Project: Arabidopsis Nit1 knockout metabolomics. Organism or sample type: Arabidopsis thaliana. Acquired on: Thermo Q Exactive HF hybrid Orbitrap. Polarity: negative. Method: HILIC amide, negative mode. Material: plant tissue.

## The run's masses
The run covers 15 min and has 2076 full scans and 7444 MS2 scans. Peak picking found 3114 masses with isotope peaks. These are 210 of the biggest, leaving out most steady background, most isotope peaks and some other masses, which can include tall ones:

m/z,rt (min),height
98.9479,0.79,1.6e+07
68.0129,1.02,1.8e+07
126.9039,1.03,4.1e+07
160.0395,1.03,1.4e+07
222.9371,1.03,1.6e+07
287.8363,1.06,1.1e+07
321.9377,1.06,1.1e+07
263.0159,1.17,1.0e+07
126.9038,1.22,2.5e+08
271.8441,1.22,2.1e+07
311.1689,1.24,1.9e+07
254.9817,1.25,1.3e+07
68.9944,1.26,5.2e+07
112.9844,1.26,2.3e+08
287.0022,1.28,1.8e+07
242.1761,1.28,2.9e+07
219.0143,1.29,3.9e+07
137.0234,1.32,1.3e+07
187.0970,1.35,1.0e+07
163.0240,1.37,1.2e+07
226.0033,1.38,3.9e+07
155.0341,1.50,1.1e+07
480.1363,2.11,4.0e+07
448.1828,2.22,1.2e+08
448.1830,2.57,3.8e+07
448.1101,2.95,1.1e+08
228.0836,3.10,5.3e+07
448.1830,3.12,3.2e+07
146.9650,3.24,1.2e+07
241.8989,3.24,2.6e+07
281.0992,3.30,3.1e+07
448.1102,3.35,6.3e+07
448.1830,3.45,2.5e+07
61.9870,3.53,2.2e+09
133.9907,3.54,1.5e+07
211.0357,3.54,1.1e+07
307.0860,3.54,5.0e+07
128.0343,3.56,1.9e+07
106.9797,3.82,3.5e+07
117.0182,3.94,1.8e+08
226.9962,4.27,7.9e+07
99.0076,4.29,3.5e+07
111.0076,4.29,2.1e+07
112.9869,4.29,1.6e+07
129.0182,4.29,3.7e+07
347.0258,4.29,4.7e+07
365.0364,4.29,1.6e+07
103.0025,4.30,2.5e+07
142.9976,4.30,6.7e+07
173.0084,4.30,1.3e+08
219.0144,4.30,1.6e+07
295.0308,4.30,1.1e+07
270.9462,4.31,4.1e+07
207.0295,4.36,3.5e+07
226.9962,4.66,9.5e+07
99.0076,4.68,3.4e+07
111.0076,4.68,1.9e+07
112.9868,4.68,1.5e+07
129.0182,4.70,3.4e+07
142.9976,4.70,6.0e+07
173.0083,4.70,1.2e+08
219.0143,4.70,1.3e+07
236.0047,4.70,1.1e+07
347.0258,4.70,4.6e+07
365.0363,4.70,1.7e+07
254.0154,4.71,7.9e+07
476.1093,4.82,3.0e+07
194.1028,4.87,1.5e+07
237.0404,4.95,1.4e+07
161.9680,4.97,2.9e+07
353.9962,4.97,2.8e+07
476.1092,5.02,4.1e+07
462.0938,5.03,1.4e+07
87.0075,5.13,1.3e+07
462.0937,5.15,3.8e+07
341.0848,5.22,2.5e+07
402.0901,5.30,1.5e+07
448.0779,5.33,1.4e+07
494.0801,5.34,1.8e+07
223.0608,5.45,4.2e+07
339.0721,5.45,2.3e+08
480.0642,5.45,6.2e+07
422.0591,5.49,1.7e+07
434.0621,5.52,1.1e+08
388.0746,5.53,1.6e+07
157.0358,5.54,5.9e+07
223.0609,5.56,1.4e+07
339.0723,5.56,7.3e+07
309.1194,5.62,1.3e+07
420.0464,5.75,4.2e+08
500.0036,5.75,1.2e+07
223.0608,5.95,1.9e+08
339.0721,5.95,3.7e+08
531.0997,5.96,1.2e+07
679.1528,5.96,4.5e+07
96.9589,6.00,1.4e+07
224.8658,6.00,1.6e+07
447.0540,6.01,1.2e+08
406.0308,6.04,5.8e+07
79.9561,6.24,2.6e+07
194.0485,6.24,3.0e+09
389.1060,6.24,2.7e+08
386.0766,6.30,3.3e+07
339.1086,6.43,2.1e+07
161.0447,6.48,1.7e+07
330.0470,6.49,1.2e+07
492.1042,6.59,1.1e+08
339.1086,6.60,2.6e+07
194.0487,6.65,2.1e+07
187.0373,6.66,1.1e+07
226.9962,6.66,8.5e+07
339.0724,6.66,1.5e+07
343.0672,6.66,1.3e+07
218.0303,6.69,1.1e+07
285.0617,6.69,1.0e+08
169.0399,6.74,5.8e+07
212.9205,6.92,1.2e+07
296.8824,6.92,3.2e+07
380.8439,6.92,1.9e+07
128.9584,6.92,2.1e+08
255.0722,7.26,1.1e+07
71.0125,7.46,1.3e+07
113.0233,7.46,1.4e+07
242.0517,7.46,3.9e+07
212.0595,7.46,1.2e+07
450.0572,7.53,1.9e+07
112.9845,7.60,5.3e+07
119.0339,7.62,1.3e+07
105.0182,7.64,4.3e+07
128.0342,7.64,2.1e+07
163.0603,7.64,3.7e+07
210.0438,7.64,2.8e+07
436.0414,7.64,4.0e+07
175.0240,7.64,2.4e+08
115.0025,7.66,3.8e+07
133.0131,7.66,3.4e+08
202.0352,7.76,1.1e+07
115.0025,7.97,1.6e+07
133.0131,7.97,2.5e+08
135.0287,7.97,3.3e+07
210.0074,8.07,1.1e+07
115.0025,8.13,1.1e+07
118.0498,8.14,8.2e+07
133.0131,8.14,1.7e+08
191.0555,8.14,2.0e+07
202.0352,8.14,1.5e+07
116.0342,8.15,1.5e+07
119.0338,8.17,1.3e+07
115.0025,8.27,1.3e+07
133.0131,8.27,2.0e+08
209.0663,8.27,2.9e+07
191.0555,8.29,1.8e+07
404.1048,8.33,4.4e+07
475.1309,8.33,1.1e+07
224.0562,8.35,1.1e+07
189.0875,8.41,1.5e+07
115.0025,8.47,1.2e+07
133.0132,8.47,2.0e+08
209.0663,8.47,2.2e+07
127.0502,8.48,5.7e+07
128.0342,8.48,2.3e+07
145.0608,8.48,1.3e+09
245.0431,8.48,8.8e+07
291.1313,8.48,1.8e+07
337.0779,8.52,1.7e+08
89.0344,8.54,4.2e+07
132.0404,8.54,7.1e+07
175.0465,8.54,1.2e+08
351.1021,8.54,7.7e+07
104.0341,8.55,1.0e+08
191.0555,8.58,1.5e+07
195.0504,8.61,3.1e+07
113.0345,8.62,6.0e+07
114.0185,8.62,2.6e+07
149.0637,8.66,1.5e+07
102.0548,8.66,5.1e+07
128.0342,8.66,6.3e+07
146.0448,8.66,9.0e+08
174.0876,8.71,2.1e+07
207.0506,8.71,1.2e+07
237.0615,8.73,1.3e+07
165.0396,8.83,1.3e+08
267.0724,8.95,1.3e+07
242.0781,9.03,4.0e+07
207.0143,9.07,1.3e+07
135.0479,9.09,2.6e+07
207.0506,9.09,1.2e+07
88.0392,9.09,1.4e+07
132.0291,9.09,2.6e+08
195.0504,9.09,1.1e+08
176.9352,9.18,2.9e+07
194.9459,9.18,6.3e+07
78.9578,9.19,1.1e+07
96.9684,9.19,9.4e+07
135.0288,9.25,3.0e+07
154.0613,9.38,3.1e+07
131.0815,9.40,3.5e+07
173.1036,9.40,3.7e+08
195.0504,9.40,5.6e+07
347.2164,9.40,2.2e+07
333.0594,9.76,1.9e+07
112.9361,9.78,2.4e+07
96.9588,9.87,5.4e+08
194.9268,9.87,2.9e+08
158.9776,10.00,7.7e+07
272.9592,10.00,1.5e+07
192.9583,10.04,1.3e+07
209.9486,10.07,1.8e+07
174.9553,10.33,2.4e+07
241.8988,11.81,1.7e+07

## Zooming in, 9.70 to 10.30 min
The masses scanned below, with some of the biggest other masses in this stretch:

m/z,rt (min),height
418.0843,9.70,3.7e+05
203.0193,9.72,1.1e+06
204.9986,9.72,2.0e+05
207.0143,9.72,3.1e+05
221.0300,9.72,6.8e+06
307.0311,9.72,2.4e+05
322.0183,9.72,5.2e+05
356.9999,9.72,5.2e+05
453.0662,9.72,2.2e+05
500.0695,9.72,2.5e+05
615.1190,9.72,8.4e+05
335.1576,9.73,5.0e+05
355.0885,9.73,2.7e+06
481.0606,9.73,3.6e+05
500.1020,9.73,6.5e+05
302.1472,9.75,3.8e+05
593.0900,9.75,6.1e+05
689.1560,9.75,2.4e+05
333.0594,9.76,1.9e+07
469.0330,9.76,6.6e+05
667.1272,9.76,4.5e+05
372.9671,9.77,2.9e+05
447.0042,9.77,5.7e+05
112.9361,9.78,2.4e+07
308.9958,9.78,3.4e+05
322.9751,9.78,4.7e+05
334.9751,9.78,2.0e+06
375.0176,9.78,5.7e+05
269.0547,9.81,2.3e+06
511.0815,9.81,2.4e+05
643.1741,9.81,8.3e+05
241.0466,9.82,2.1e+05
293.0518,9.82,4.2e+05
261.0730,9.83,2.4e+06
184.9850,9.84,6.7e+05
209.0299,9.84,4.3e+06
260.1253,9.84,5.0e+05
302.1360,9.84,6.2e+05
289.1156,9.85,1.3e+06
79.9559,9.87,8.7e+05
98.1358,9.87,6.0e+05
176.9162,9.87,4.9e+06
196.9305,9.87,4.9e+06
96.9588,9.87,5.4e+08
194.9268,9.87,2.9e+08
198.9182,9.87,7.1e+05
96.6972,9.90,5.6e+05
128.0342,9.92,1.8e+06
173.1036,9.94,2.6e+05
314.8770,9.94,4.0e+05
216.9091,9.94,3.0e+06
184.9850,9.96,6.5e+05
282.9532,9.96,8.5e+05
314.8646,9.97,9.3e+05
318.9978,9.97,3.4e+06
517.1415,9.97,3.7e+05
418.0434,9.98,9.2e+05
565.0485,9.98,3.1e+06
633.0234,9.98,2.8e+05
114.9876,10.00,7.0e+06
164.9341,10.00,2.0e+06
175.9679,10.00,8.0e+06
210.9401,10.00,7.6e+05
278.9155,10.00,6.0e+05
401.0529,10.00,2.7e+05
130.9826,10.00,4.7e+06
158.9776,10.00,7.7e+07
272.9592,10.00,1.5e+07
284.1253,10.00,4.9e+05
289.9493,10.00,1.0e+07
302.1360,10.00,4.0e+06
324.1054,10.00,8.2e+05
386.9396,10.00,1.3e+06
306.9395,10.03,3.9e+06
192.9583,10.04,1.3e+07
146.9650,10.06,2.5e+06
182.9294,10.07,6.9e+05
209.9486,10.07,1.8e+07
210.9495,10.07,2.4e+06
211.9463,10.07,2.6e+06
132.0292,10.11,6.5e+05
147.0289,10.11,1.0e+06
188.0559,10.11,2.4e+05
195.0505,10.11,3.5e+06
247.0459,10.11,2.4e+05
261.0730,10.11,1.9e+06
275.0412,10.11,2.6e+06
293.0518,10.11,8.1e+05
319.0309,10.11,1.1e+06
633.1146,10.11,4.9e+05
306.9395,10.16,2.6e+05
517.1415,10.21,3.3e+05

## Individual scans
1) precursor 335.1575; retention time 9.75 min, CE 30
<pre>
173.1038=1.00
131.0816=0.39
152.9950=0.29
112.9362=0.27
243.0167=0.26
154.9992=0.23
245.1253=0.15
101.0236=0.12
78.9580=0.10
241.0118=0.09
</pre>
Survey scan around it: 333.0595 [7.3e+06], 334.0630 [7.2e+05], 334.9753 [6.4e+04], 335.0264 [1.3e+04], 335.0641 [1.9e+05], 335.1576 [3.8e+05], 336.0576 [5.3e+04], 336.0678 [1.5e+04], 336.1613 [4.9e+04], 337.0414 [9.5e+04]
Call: Precursor loses C6H10O5 to 173.1038. Small ions: 101.0236 C4H5O3-.

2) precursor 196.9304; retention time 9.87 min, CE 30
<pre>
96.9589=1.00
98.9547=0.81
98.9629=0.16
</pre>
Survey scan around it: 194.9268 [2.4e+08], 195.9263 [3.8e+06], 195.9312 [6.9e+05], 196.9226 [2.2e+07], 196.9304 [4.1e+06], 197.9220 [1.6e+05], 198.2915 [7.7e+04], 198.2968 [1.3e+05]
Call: Likely inorganic or metal-containing ion. Estimated probability 0.80. The spectrum may be mixed.

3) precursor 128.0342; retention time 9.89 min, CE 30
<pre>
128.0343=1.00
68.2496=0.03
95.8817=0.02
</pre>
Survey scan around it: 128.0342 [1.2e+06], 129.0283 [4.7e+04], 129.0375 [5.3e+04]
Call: Composition C5H6NO3-; not identified further. A better scan would help confirm this.

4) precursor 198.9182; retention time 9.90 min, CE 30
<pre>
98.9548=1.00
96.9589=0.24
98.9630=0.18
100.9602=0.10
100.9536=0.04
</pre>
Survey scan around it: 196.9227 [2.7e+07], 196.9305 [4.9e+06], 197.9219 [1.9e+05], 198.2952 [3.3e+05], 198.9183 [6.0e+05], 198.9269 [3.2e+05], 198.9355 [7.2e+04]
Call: Likely inorganic or metal-containing ion. Estimated probability 0.80.

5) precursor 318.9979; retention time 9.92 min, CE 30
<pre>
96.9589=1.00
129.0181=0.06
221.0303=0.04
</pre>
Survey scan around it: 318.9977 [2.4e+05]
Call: C7H11O12S-; most likely C7H12O12S as [M-H]-. No structure assigned. Estimated probability 0.81.
Annotated peaks:
- 96.9589: HO4S-
- 129.0181: C5H5O4-
Ranked candidates for C7H12O12S [M-H]-:
- O=C(O)C(O)C(O)C(O)C(OS(=O)(=O)O)C(O)C(=O)O (in silico) (9%)
- O=C(O)C(O)C(O)C(OS(=O)(=O)O)C(O)C(O)C(=O)O (in silico) (6%)
- none of these (85%)

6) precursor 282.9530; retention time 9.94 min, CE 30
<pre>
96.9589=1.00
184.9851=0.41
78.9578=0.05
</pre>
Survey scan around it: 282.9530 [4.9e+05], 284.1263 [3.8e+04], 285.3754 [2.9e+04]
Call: Likely inorganic or metal-containing ion. Estimated probability 0.80.

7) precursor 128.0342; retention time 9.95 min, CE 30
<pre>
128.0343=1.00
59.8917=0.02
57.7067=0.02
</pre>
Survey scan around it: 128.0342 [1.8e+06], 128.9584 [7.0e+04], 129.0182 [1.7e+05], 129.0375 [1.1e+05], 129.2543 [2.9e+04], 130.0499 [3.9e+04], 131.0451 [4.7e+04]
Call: Tentative composition C5H6NO3-. A better scan would help confirm this.

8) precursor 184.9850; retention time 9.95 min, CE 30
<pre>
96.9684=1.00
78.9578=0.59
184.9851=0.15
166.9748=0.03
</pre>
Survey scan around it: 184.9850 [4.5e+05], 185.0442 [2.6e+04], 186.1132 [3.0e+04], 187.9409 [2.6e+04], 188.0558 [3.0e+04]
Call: [M-H]- of C3H7O7P; best candidate, uncertain: 3-phosphoglyceric acid, O=C(O)C(O)COP(=O)(O)O. Estimated probability 0.59.
Annotated peaks:
- 78.9578: O3P-
- 96.9684: H2O4P- (C3H4O3 lost)
- 184.9851: precursor
Ranked candidates for C3H7O7P [M-H]-:
- 3-phosphoglyceric acid, O=C(O)C(O)COP(=O)(O)O (59%)
- 2-phosphoglyceric acid, O=C(O)C(CO)OP(=O)(O)O (22%)
- phosphono 2,3-dihydroxypropanoate, O=C(OP(=O)(O)O)C(O)CO (3%)
- none of these (16%)

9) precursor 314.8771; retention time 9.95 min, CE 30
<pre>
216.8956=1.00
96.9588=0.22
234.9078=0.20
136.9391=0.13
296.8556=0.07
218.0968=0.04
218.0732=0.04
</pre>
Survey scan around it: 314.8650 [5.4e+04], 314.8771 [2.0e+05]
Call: Likely inorganic or metal-containing ion. Estimated probability 0.80.

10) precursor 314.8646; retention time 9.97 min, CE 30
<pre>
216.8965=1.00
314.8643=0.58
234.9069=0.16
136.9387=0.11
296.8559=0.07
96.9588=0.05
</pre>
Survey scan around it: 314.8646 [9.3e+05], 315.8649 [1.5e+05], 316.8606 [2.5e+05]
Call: Likely inorganic or metal-containing ion. A better scan would help confirm this. Estimated probability 0.78.

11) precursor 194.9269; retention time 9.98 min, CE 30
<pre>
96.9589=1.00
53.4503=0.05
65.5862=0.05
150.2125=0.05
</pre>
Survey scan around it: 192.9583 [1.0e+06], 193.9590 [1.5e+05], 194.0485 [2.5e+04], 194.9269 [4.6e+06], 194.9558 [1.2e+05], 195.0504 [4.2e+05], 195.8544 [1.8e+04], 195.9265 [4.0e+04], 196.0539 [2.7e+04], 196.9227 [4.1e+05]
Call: Likely inorganic or metal-containing ion. A better scan would help confirm this. Estimated probability 0.78.

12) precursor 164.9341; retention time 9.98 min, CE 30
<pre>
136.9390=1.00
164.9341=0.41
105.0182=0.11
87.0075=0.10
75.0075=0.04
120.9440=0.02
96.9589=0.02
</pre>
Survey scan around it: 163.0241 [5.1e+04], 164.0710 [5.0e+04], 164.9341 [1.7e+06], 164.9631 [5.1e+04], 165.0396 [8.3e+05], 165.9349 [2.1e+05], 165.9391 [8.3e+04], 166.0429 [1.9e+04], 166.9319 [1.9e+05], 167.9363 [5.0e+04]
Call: Likely inorganic or metal-containing ion. A better scan would help confirm this. Estimated probability 0.77.

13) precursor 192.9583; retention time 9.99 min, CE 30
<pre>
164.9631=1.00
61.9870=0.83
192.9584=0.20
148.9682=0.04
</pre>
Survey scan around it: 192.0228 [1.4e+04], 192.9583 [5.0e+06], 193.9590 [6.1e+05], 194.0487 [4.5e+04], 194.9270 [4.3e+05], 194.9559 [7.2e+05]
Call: Likely inorganic or metal-containing ion. A better scan would help confirm this. Estimated probability 0.78.

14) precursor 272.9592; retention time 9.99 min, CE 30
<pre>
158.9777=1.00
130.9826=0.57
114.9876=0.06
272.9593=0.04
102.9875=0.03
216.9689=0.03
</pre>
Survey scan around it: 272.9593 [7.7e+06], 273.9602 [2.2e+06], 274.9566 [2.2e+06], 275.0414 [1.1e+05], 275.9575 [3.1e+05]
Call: Likely inorganic or metal-containing ion. Estimated probability 0.80.

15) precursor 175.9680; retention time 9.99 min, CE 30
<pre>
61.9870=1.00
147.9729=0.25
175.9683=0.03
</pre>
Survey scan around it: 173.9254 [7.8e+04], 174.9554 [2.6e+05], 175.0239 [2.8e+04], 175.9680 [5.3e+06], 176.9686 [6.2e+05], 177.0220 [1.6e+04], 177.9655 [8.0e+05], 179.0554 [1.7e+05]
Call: Likely inorganic or metal-containing ion. Estimated probability 0.80.

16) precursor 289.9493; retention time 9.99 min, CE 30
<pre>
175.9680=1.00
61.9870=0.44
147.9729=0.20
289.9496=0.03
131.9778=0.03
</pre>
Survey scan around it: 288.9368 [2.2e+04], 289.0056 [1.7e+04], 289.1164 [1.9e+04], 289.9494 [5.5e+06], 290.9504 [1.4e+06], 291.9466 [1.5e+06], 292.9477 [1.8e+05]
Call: Likely inorganic or metal-containing ion. Estimated probability 0.80.

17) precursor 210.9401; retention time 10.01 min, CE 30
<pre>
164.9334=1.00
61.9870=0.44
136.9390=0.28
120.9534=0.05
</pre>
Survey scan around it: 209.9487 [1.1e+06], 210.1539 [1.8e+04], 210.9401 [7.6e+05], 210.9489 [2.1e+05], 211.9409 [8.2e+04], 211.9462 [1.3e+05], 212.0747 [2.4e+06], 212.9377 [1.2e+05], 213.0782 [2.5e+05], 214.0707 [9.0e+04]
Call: Likely inorganic or metal-containing ion. Estimated probability 0.65.

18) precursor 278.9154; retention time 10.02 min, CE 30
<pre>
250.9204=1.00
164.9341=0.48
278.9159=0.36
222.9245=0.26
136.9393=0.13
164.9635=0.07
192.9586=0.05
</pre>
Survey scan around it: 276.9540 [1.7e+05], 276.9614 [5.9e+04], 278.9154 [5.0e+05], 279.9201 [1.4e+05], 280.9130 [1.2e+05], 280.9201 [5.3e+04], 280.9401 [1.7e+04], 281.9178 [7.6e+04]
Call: Likely inorganic or metal-containing ion. Estimated probability 0.80.

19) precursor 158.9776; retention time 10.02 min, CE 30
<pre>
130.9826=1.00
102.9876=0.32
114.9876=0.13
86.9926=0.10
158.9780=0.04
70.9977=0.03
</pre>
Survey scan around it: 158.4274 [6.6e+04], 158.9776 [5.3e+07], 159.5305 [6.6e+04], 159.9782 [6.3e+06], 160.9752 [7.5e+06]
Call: Probably not a sample metabolite as such: magnesium adduct ion, MgC3H3O6-. Estimated probability 0.86.

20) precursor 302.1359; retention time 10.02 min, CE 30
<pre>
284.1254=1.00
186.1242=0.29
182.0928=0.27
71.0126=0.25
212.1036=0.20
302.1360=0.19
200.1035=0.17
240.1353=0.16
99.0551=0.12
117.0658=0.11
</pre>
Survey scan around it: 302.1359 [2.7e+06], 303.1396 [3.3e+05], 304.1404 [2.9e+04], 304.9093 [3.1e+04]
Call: Tentative composition C12H20N3O6-. Estimated probability 0.90.
Annotated peaks:
- 71.0126: C3H3O2-
- 99.0551: C4H7N2O-
- 117.0658: C4H9N2O2-
- 182.0928: C8H12N3O2-
- 302.1360: precursor

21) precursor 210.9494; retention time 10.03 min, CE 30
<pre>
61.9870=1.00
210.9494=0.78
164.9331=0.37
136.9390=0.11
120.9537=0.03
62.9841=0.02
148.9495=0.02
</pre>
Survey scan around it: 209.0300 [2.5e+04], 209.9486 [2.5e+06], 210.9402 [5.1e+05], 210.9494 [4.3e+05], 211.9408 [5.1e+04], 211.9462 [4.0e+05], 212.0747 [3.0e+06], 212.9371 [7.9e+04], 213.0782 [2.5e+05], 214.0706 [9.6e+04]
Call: Likely inorganic or metal-containing ion. Estimated probability 0.80. The spectrum may be mixed.

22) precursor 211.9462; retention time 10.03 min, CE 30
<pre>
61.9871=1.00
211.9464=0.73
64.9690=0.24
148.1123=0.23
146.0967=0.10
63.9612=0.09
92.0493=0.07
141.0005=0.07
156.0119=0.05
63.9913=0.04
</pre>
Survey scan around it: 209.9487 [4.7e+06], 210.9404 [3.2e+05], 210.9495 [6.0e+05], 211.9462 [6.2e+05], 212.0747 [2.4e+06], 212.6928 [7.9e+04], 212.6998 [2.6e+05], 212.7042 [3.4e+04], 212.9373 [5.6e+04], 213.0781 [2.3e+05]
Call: No annotation. The spectrum may be mixed.

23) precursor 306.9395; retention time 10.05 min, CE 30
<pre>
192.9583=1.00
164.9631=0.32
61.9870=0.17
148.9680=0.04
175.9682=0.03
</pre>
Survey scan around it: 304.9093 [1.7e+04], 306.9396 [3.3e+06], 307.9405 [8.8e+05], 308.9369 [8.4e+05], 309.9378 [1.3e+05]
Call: Likely inorganic or metal-containing ion. Estimated probability 0.80.

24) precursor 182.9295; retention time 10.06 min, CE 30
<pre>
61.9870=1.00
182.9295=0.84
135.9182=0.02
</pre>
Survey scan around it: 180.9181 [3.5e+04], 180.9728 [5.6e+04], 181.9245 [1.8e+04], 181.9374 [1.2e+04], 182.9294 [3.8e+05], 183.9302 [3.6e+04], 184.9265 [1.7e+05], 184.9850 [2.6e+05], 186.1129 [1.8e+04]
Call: Likely inorganic or metal-containing ion. A better scan would help confirm this. Estimated probability 0.78.

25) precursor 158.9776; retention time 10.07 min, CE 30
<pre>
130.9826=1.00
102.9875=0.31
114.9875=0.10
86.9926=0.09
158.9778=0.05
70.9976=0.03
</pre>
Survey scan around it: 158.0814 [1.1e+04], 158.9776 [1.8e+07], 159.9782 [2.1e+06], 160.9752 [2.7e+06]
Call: Probably not a sample metabolite as such: magnesium adduct ion, MgC3H3O6-. Estimated probability 0.86.

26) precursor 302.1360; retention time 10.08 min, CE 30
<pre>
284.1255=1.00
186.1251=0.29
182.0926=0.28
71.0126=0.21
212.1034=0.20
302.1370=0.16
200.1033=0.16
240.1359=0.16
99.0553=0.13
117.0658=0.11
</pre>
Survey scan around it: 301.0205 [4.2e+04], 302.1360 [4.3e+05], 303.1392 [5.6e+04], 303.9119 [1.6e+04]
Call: Tentative composition C12H20N3O6-. Estimated probability 0.90.
Annotated peaks:
- 71.0126: C3H3O2-
- 99.0553: C4H7N2O-
- 117.0658: C4H9N2O2-
- 182.0926: C8H12N3O2-

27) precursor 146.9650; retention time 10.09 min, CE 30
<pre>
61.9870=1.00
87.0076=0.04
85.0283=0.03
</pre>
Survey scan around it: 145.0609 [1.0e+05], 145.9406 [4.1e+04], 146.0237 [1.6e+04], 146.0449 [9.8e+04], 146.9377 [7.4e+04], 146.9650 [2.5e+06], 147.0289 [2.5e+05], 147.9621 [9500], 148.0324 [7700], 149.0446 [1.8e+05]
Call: Likely inorganic or metal-containing ion. A better scan would help confirm this. Estimated probability 0.70.

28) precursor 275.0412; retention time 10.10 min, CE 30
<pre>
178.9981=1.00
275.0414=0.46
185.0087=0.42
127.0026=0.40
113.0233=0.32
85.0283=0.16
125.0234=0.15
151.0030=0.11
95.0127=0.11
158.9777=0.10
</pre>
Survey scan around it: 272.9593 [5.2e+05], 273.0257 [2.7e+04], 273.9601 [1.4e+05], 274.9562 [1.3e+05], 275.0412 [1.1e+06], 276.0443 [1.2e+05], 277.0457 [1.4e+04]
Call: Tentative composition C10H11O9-. Estimated probability 0.66.
Annotated peaks:
- 85.0283: C4H5O2-
- 95.0127: C5H3O2-
- 113.0233: C5H5O3-
- 125.0234: C6H5O3-
- 127.0026: C5H3O4-
- 185.0087: C7H5O6- (C3H6O3 lost)
- 275.0414: precursor

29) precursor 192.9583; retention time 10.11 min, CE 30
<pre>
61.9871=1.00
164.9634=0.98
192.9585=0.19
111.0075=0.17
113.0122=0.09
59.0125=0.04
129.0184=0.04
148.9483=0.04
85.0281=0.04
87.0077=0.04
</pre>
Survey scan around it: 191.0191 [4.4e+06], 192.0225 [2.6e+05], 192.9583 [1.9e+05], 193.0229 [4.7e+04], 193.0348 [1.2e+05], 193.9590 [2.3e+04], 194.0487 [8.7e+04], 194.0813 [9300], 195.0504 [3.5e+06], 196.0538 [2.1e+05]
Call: Likely inorganic or metal-containing ion. Estimated probability 0.80.

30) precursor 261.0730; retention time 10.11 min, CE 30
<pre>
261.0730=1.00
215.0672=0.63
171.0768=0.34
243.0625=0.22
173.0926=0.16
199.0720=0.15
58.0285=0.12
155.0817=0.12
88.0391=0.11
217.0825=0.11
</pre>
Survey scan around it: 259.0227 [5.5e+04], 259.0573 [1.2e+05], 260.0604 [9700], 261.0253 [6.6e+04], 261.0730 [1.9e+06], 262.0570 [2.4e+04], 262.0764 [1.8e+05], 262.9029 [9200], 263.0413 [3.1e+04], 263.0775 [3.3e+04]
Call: Precursor loses CO2 to 217.0825. Small ions: 88.0391 C3H6NO2-, 58.0285 C2H4NO-.

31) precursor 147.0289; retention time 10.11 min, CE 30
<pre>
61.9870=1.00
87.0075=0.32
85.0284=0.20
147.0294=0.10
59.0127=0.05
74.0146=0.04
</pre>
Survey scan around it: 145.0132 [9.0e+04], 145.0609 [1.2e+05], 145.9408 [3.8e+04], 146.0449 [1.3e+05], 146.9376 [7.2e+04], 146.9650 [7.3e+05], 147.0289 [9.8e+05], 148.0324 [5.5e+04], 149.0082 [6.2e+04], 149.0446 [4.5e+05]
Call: Composition C5H7O5-; not identified further. Some main peaks are unassigned, so the spectrum may be mixed.

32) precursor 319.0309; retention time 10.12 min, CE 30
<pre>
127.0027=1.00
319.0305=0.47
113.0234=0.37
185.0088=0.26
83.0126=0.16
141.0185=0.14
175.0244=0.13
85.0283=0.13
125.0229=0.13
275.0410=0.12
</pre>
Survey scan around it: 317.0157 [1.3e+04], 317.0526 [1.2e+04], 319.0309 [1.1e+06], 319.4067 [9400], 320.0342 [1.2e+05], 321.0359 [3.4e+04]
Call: Tentative composition C11H11O11-. Estimated probability 0.78.
Annotated peaks:
- 83.0126: C4H3O2-
- 85.0283: C4H5O2-
- 113.0234: C5H5O3-
- 125.0229: C6H5O3-
- 127.0027: C5H3O4-
- 141.0185: C6H5O4-
- 175.0244: C6H7O6-
- 185.0088: C7H5O6-
- 319.0305: precursor

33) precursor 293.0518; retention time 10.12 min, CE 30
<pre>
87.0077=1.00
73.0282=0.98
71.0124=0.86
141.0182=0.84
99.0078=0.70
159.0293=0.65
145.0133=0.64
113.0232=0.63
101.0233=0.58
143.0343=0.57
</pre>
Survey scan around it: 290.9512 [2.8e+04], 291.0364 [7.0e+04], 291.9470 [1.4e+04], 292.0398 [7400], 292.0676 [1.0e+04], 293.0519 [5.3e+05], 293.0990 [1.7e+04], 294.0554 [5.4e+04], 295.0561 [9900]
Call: Tentative composition C10H13O10-. Estimated probability 0.87.
Annotated peaks:
- 71.0124: C3H3O2-
- 73.0282: C3H5O2-
- 87.0077: C3H3O3-
- 99.0078: C4H3O3-
- 101.0233: C4H5O3-
- 113.0232: C5H5O3-
- 141.0182: C6H5O4-
- 143.0343: C6H7O4-
- 145.0133: C5H5O5-
- 159.0293: C6H7O5-

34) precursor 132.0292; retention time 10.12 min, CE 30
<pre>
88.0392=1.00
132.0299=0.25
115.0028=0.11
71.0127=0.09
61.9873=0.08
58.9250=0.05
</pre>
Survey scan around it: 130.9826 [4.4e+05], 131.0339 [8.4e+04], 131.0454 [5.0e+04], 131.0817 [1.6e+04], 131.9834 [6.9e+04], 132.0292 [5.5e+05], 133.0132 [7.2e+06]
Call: [M-H]- of C4H7NO4; best candidate, uncertain: Aspartic acid, NC(CC(=O)O)C(=O)O. Estimated probability 0.54.
Annotated peaks:
- 71.0127: C3H3O2- (CH3NO2 lost)
- 88.0392: C3H6NO2- (CO2 lost)
- 115.0028: C4H3O4- (NH3 lost)
- 132.0299: precursor
Ranked candidates for C4H7NO4 [M-H]-:
- Aspartic acid, NC(CC(=O)O)C(=O)O (54%)
- none of these (46%)

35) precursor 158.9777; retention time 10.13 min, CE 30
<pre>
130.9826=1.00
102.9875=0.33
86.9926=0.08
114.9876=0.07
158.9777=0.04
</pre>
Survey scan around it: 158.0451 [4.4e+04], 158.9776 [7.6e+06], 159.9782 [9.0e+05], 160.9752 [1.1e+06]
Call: Probably not a sample metabolite as such: magnesium adduct ion, MgC3H3O6-. Estimated probability 0.86.

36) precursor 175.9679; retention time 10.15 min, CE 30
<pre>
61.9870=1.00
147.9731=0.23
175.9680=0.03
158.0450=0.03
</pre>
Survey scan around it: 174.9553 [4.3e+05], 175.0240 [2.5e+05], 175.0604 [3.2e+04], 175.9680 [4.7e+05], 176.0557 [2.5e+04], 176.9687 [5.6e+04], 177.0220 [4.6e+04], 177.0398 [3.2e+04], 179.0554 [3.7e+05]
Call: Likely inorganic or metal-containing ion. Estimated probability 0.80.

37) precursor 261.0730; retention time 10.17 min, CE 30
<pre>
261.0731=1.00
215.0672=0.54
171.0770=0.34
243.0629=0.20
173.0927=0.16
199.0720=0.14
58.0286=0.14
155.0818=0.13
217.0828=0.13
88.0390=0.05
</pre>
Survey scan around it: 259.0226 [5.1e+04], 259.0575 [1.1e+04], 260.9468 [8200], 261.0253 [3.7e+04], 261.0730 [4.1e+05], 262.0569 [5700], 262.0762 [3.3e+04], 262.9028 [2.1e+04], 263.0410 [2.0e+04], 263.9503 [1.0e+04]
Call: Small ions: 88.0390 C3H6NO2-, 58.0286 C2H4NO-. Formula candidates: C7H18O8P- 0.16.

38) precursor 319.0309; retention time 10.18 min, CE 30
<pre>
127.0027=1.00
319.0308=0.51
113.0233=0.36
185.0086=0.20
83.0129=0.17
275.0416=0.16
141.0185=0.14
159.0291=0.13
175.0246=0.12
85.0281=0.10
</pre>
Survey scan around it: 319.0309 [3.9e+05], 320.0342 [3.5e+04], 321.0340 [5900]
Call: Small ions: 127.0027 C5H3O4-, 113.0233 C5H5O3-, 83.0129 C4H3O2-. Commonly read as 113.0233 (hexuronic acid or hexose fragment), though other structures fit. Formula candidates: C12H15O6S2- 0.12.

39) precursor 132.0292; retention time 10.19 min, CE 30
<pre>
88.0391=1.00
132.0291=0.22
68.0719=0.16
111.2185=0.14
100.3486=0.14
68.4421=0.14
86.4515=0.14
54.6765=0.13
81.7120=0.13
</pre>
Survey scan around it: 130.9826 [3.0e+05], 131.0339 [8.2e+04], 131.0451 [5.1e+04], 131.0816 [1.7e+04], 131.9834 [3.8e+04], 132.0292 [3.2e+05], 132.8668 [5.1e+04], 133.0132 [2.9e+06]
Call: [M-H]- of C4H7NO4; best candidate, uncertain: Aspartic acid, NC(CC(=O)O)C(=O)O. A better scan would help confirm this. Estimated probability 0.68.
Annotated peaks:
- 88.0391: C3H6NO2- (CO2 lost)
- 132.0291: precursor
Ranked candidates for C4H7NO4 [M-H]-:
- Aspartic acid, NC(CC(=O)O)C(=O)O (68%)
- none of these (32%)

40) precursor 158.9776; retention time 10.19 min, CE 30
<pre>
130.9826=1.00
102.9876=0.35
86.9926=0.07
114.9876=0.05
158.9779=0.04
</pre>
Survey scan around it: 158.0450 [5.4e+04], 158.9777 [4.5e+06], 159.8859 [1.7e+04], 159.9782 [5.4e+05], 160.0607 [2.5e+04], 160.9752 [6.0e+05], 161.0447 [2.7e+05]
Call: Probably not a sample metabolite as such: magnesium adduct ion, MgC3H3O6-. Estimated probability 0.86.

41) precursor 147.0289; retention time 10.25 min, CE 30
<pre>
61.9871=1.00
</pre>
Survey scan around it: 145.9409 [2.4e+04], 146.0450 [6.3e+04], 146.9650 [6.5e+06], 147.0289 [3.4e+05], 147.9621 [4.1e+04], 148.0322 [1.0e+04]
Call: Composition C5H7O5-; not identified further. A better scan would help confirm this. Some main peaks are unassigned, so the spectrum may be mixed. The spectrum may be mixed.

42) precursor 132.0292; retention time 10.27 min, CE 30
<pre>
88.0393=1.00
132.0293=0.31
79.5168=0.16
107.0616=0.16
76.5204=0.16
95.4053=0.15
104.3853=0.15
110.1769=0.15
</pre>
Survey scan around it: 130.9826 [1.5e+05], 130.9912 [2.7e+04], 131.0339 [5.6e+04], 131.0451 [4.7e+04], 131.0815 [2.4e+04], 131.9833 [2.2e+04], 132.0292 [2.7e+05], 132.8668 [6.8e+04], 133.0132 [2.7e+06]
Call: Likely Aspartic acid, NC(CC(=O)O)C(=O)O (C4H7NO4, [M-H]-). Estimated probability 0.73. Likely class: Carboxylic acids and derivatives. A better scan would help confirm this.
Annotated peaks:
- 88.0393: C3H6NO2- (CO2 lost)
- 132.0293: precursor
Ranked candidates for C4H7NO4 [M-H]-:
- Aspartic acid, NC(CC(=O)O)C(=O)O (73%)
- none of these (27%)

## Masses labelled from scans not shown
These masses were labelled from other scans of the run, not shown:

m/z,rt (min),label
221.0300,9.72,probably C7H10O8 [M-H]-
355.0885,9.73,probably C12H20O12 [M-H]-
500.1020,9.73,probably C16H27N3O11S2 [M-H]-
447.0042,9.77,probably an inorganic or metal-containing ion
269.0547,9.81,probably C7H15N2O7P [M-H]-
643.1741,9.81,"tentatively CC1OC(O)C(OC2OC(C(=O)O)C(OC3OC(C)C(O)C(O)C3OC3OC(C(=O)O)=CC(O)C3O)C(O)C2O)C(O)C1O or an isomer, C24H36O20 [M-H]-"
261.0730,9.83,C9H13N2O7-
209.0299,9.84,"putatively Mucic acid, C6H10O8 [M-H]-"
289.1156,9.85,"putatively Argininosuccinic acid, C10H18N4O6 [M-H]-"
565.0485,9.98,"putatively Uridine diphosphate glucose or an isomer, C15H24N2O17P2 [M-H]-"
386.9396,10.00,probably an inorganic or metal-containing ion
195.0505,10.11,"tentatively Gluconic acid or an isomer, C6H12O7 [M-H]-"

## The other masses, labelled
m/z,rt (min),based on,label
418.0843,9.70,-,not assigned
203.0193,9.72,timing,probably [M-H-H2O]- of the molecule that gives 221.0300 (C7H10O8)
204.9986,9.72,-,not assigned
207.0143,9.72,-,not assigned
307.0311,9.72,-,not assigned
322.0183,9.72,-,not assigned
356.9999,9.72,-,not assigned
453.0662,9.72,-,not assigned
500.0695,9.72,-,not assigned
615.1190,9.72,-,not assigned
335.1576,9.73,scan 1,not assigned
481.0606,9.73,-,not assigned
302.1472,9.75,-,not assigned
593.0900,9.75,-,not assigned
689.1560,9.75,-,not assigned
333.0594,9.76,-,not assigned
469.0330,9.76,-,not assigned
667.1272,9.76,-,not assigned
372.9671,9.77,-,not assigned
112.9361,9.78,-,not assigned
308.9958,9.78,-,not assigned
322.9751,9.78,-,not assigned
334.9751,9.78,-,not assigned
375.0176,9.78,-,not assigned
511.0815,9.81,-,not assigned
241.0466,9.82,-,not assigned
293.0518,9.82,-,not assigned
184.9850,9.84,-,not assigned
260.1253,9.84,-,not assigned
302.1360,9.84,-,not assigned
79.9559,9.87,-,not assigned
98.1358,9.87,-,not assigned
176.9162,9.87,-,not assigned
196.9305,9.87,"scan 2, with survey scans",probably an isotope peak of 194.9268
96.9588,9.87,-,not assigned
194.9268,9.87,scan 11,probably an inorganic or metal-containing ion
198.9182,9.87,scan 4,probably an inorganic or metal-containing ion
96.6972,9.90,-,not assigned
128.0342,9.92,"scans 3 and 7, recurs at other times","probably C5H6NO3- (perhaps background, or a peak's tail)"
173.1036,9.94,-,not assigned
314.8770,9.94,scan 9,probably an inorganic or metal-containing ion
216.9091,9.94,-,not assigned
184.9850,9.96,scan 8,"tentatively 3-phosphoglyceric acid, C3H7O7P [M-H]-"
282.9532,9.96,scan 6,probably an inorganic or metal-containing ion
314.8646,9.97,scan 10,probably an inorganic or metal-containing ion
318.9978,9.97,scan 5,probably C7H12O12S [M-H]-
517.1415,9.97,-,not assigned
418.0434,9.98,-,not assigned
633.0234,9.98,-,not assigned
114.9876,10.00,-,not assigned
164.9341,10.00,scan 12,probably an inorganic or metal-containing ion
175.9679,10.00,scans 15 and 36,probably an inorganic or metal-containing ion
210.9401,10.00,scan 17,probably an inorganic or metal-containing ion
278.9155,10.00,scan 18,probably an inorganic or metal-containing ion
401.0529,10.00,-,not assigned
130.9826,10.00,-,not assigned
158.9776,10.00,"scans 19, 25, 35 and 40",probably a magnesium adduct ion
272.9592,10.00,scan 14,probably an inorganic or metal-containing ion
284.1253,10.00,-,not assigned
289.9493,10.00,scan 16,probably an inorganic or metal-containing ion
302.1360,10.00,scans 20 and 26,tentatively C12H20N3O6-
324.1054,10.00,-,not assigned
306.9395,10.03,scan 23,probably an inorganic or metal-containing ion
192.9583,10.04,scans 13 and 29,probably an inorganic or metal-containing ion
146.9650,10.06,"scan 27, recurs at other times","probably an inorganic or metal-containing ion (perhaps background, or a peak's tail)"
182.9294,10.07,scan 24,probably an inorganic or metal-containing ion
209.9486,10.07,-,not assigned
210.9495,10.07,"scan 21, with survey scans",probably an isotope peak of 209.9486
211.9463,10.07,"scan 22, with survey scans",probably an isotope peak of 209.9486
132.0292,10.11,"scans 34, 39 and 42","likely Aspartic acid, C4H7NO4 [M-H]-"
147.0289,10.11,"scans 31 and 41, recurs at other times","probably C5H7O5- (the spectrum may be mixed) (perhaps background, or a peak's tail)"
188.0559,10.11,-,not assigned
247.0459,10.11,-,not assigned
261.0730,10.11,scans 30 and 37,not assigned
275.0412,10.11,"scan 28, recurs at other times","tentatively C10H11O9- (perhaps background, or a peak's tail)"
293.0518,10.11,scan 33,tentatively C10H13O10-
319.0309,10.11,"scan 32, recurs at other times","tentatively C11H11O11- (perhaps background, or a peak's tail)"
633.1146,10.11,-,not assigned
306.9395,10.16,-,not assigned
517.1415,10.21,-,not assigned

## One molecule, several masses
- At 9.72 min, 2 masses probably come from one molecule, C7H10O8: 221.0300 [M-H]- and 203.0193 [M-H-H2O]-.